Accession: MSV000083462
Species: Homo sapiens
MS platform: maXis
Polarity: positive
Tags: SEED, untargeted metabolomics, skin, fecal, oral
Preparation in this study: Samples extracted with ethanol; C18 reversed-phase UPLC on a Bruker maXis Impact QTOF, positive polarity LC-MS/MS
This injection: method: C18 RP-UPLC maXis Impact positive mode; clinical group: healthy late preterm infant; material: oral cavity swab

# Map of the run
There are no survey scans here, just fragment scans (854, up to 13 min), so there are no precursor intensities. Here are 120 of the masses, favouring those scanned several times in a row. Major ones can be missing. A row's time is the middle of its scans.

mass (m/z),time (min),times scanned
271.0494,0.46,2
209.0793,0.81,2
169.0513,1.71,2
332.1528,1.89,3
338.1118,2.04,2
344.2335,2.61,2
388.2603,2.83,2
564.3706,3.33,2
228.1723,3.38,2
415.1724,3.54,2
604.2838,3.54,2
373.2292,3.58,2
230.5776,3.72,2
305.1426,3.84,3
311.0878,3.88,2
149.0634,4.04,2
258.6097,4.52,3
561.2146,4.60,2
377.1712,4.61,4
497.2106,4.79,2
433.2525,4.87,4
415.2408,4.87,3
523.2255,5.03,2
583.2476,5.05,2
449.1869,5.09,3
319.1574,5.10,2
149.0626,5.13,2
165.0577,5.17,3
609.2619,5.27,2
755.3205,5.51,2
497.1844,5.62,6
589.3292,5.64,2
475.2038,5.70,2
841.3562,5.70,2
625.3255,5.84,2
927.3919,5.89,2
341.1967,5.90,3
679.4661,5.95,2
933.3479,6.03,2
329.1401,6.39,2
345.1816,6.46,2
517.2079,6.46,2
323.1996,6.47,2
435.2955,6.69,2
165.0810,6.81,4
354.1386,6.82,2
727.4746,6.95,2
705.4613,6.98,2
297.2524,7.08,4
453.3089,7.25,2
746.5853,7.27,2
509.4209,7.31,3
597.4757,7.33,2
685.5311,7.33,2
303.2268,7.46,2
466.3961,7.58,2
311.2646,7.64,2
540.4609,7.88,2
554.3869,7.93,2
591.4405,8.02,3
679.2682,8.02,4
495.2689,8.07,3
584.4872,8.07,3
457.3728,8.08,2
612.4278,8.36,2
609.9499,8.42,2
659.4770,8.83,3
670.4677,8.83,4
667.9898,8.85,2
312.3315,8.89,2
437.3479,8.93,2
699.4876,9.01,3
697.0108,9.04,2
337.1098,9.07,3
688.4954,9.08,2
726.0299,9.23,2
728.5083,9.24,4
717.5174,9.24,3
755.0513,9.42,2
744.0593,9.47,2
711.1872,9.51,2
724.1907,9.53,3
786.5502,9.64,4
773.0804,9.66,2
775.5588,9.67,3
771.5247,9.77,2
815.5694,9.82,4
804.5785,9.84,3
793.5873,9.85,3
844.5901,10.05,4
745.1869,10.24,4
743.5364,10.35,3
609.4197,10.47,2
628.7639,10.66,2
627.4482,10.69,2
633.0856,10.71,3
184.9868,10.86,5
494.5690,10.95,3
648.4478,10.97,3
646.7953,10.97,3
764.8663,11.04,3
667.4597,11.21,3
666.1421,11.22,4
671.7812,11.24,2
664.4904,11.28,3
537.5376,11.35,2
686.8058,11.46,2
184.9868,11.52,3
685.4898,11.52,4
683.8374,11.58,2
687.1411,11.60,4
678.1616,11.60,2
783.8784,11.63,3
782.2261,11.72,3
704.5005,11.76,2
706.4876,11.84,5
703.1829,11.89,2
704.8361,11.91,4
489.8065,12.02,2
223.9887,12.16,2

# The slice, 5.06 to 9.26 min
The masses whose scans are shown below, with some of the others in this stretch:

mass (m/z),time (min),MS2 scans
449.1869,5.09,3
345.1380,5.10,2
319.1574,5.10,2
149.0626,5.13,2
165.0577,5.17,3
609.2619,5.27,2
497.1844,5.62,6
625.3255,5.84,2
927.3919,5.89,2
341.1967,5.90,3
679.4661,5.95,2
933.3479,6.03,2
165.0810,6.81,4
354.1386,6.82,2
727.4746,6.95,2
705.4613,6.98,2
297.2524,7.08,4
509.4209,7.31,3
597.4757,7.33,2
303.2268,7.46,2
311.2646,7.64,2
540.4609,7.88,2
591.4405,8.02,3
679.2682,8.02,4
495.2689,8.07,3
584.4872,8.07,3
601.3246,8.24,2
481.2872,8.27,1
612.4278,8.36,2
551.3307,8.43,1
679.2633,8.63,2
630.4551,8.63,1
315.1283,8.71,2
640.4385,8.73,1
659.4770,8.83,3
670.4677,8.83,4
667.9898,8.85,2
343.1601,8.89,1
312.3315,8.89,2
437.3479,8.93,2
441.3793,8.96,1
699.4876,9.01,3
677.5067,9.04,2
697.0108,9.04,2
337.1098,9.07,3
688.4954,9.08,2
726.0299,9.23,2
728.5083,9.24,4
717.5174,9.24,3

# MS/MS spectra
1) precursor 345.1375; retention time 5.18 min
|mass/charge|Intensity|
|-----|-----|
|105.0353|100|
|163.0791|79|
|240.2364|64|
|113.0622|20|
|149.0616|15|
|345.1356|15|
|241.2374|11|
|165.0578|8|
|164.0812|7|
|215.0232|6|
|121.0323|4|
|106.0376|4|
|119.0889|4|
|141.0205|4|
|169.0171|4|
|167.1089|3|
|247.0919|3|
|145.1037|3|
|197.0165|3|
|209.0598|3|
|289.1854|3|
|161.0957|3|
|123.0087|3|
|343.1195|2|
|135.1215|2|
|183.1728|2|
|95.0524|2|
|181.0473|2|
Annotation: Ion formula probably C19H21O6+. This scan alone may not settle the call. Much of the strong signal is not assigned to this ion.

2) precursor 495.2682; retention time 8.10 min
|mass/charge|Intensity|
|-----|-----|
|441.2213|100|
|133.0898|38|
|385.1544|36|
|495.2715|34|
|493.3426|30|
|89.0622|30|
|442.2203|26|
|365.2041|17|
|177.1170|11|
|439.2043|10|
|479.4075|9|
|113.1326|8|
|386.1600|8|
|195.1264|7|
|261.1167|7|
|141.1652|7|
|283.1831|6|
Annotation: Ion formula probably C30H40O4P+. This scan alone may not settle the call. Confidence 0.76.
Chance of each structure for C30H39O4P [M+H]+: tris(4-tert-butylphenyl) phosphate, CC(C)(C)c1ccc(OP(=O)(Oc2ccc(C(C)(C)C)cc2)Oc2ccc(C(C)(C)C)cc2)cc1, p=25%; tris[4-(2-methylpropyl)phenyl] phosphate, CC(C)Cc1ccc(OP(=O)(Oc2ccc(CC(C)C)cc2)Oc2ccc(CC(C)C)cc2)cc1, p=9%; Tris(tert-butylphenyl) phosphate, CC(C)(C)c1ccccc1OP(=O)(Oc1ccccc1C(C)(C)C)Oc1ccccc1C(C)(C)C, p=4%; something else, p=62%
Peak assignments: m/z 113.1326 C8H17+; m/z 141.1652 C10H21+; m/z 385.1544 C22H26O4P+; m/z 439.2043 C26H32O4P+ (loss of C4H8); m/z 441.2213 C26H34O4P+ (loss of C4H6); m/z 495.2715 C30H40O4P+ precursor

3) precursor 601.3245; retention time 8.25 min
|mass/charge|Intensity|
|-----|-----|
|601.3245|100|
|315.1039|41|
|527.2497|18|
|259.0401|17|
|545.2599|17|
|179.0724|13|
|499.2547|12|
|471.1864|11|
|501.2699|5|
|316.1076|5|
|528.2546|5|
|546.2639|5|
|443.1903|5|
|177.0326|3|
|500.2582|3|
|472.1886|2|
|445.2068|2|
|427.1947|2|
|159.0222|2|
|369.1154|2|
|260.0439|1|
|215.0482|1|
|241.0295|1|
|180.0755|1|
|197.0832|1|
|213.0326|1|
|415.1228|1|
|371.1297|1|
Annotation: Mass differences fit C4H8 to 545.2599. Ranked ion formulas (unconfirmed): C30H49O12+ 0.26.

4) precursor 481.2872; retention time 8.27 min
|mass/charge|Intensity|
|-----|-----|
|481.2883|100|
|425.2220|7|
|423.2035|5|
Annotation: Ion formula probably C32H37N2O2+. This scan alone may not settle the call. Confidence 0.71.
Chance of each structure for C32H36N2O2 [M+H]+: 4-[4-(4-butoxyanilino)phenyl]-N-(4-butoxyphenyl)aniline, CCCCOc1ccc(Nc2ccc(-c3ccc(Nc4ccc(OCCCC)cc4)cc3)cc2)cc1, p=6%; CCCCn1c2cc3c(=O)c4c(C)cc(C)cc4n(CCCC)c3cc2c(=O)c2c(C)cc(C)cc21, p=5%; 2,5,9-tributyl-12H-quinolino[2,3-b]acridine-7,14-dione, CCCCc1ccc2[nH]c3cc4c(=O)c5cc(CCCC)ccc5n(CCCC)c4cc3c(=O)c2c1, p=3%; something else, p=86%
Peak assignments: m/z 423.2035 C28H27N2O2+ (loss of C4H10); m/z 425.2220 C28H29N2O2+ (loss of C4H8); m/z 481.2883 C32H37N2O2+ precursor

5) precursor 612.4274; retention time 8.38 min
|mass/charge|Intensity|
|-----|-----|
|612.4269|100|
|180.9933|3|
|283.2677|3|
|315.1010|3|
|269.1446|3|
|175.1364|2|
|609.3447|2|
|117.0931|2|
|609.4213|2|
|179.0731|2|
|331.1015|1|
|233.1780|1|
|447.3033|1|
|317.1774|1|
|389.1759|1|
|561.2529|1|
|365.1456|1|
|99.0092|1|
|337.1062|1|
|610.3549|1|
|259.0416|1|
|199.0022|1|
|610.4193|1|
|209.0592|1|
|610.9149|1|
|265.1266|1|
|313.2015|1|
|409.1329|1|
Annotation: Low-mass fragments fit 117.0931 C6H13O2+, 99.0092 C4H3O3+.

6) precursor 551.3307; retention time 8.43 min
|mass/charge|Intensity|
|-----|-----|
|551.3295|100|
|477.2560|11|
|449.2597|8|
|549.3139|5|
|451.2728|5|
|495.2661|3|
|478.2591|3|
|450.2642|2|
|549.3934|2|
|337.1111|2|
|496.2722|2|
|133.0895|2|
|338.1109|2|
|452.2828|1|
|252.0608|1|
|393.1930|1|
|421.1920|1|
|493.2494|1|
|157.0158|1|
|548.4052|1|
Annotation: Ion C33H44FN2O4+, likely [M+H]+ of C33H43FN2O4; structure open. This scan alone may not settle the call. Confidence 0.71.
Chance of each structure for C33H43FN2O4 [M+H]+: Cc1nc2c(cc(C3CCC(C)(C)CC3)n2C)c(-c2cc(F)c3c(c2C)CCCO3)c1C(OC(C)(C)C)C(=O)O, p=27%; something else, p=73%
Peak assignments: m/z 421.1920 C25H26FN2O3+; m/z 452.2828 C28H38NO4+ (loss of C5H6FN); m/z 477.2560 C29H34FN2O3+ (loss of C4H10O); m/z 493.2494 C29H34FN2O4+ (loss of C4H10); m/z 495.2661 C29H36FN2O4+ (loss of C4H8); m/z 551.3295 C33H44FN2O4+ precursor

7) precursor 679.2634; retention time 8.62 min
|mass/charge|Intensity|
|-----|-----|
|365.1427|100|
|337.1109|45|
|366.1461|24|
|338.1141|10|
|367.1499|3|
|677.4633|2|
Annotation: Ranked ion formulas (unconfirmed): C33H43O15+ 0.21.

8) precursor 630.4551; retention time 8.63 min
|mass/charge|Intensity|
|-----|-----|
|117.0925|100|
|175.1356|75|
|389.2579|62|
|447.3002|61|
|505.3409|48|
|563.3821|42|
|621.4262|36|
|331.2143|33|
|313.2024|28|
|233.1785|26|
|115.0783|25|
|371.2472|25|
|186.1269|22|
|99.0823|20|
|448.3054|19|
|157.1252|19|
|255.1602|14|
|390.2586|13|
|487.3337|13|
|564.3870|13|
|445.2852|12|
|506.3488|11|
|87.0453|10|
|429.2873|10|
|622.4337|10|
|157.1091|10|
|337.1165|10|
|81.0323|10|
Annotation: Ion formula probably C32H65NNaO9+. Another ion of the same compound would help confirm this. Confidence 0.73.
Peak assignments: m/z 87.0453 C4H7O2+; m/z 99.0823 C6H11O+; m/z 117.0925 C6H13O2+; m/z 331.2143 C17H31O6+; m/z 389.2579 C20H37O7+; m/z 429.2873 C21H42NaO7+; m/z 447.3002 C23H43O8+

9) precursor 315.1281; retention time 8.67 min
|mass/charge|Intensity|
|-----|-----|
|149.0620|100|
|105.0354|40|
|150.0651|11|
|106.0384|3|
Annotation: Ranked ion formulas (unconfirmed): C16H19N4OS+ 0.54. The first would be C16H18N4OS as [M+H]+.

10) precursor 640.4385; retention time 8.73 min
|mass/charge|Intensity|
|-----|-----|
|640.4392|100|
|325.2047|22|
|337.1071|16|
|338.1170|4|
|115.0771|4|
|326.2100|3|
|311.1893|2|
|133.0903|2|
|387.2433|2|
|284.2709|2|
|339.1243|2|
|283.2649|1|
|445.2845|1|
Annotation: Low-mass fragments fit 115.0771 C6H11O2+. Ranked ion formulas (unconfirmed): C42H58NO4+ 0.09.

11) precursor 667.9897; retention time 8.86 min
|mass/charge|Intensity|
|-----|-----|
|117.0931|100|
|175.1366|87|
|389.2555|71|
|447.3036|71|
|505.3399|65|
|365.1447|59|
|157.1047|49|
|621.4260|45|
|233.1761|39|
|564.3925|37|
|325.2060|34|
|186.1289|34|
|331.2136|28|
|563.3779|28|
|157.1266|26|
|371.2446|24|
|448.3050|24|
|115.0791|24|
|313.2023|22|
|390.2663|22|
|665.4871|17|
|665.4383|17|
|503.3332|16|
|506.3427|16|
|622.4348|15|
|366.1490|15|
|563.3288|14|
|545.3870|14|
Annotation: Low-mass fragments fit 117.0931 C6H13O2+.

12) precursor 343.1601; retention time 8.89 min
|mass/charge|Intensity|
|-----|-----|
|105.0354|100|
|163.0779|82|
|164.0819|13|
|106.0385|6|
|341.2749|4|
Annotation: Ranked ion formulas (unconfirmed): C18H23N4OS+ 0.25.

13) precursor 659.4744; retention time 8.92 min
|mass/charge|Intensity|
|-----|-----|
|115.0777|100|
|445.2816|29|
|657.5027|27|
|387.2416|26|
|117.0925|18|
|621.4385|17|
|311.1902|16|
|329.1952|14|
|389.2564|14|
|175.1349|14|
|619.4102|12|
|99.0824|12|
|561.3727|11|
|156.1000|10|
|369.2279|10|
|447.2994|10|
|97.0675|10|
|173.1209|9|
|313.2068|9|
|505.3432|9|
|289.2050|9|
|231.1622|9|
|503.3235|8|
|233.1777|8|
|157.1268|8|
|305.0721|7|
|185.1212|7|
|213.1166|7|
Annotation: Ion formula probably C34H68NaO10+. Another ion of the same compound would help confirm this. Much of the strong signal is not assigned to this ion.

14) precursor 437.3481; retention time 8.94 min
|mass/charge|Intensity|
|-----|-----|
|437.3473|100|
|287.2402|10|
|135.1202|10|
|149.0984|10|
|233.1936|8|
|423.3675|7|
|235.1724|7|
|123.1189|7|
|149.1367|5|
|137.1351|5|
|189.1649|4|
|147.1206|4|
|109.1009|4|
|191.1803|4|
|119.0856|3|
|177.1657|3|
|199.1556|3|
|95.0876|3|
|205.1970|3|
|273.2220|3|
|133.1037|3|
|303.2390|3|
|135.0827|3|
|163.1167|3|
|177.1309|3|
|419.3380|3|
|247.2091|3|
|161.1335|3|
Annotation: Mass differences fit H2O to 419.3380. Low-mass fragments fit 123.1189 C9H15+.

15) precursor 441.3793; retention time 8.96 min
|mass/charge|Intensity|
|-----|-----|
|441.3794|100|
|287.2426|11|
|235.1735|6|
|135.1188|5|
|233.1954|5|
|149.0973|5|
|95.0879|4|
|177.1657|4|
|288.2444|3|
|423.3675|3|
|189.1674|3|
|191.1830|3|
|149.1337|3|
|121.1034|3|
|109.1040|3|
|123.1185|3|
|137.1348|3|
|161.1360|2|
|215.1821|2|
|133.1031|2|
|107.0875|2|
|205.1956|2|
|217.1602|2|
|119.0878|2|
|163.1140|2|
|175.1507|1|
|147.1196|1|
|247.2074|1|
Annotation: Mass differences fit H2O to 423.3675. Low-mass fragments fit 149.1337 C11H17+, 135.1188 C10H15+, 123.1185 C9H15+, 107.0875 C8H11+.

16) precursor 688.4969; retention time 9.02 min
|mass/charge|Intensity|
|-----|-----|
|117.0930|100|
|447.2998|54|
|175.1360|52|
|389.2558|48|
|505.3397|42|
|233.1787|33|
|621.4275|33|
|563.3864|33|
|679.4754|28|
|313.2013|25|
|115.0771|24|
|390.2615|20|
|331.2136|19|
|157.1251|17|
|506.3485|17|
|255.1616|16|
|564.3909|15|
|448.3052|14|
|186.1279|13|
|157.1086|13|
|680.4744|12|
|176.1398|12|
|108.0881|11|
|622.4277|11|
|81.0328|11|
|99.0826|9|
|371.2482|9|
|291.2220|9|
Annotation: Ion formula probably C37H70NO10+. Another ion of the same compound would help confirm this. Confidence 0.69.
Peak assignments: m/z 81.0328 C5H5O+; m/z 115.0771 C6H11O2+; m/z 117.0930 C6H13O2+; m/z 186.1279 C13H16N+; m/z 255.1616 C14H23O4+; m/z 313.2013 C17H29O5+; m/z 331.2136 C17H31O6+; m/z 389.2558 C20H37O7+; m/z 447.2998 C23H43O8+; m/z 505.3397 C26H49O9+; m/z 563.3864 C29H55O10+; m/z 622.4277 C35H60NO8+

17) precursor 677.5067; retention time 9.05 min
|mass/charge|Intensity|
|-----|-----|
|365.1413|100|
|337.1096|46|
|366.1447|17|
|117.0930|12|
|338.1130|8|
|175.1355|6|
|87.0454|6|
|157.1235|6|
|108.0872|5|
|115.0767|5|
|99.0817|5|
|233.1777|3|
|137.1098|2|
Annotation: Ion formula probably C37H70N2NaO7+. This scan alone may not settle the call.

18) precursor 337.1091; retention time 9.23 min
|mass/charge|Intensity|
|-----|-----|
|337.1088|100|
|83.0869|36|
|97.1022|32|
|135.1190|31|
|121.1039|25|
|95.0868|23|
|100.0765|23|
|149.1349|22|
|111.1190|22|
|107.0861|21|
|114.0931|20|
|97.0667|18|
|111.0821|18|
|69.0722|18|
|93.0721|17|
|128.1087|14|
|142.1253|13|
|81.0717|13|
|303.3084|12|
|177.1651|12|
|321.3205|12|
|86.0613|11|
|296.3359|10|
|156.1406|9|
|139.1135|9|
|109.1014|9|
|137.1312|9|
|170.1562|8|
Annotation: Ion formula probably C18H18NaO5+. This scan alone may not settle the call.

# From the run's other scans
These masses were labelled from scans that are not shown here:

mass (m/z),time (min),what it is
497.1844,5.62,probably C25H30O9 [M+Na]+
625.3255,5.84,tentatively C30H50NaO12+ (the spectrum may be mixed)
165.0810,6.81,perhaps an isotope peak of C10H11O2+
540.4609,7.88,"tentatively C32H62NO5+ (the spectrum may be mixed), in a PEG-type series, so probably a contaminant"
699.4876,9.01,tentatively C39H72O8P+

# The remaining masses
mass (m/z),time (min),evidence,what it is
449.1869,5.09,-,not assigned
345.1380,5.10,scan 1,tentatively C19H21O6+ (the spectrum may be mixed)
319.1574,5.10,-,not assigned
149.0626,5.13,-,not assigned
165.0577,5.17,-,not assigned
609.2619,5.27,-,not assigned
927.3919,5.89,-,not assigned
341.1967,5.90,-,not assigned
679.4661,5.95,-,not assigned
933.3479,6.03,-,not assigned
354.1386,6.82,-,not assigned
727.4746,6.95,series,"probably an ethoxylated polymer, one of a series with steps of C2H4O"
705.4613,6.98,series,"probably an ethoxylated polymer, one of a series with steps of C2H4O"
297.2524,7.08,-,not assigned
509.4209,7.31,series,"probably an ethoxylated polymer, one of a series with steps of C2H4O"
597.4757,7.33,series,"probably an ethoxylated polymer, one of a series with steps of C2H4O"
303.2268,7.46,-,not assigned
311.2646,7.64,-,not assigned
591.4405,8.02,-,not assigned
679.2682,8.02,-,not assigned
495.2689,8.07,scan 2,tentatively C30H40O4P+
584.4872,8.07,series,"probably an ethoxylated polymer, one of a series with steps of C2H4O"
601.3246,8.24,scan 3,not assigned
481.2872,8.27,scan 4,tentatively C32H37N2O2+
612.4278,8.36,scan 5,not assigned
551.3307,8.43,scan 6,probably C33H43FN2O4 [M+H]+
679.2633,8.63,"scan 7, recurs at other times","not assigned (perhaps background, or a peak's tail)"
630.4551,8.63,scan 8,tentatively C32H65NNaO9+
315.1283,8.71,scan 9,not assigned
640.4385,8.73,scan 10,not assigned
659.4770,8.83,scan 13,tentatively C34H68NaO10+ (the spectrum may be mixed)
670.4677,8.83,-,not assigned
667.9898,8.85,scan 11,not assigned
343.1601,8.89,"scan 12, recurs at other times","not assigned (perhaps background, or a peak's tail)"
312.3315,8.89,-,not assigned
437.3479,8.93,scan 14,not assigned
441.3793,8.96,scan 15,not assigned
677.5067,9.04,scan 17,tentatively C37H70N2NaO7+
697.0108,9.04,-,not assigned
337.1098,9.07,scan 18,tentatively C18H18NaO5+
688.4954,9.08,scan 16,tentatively C37H70NO10+
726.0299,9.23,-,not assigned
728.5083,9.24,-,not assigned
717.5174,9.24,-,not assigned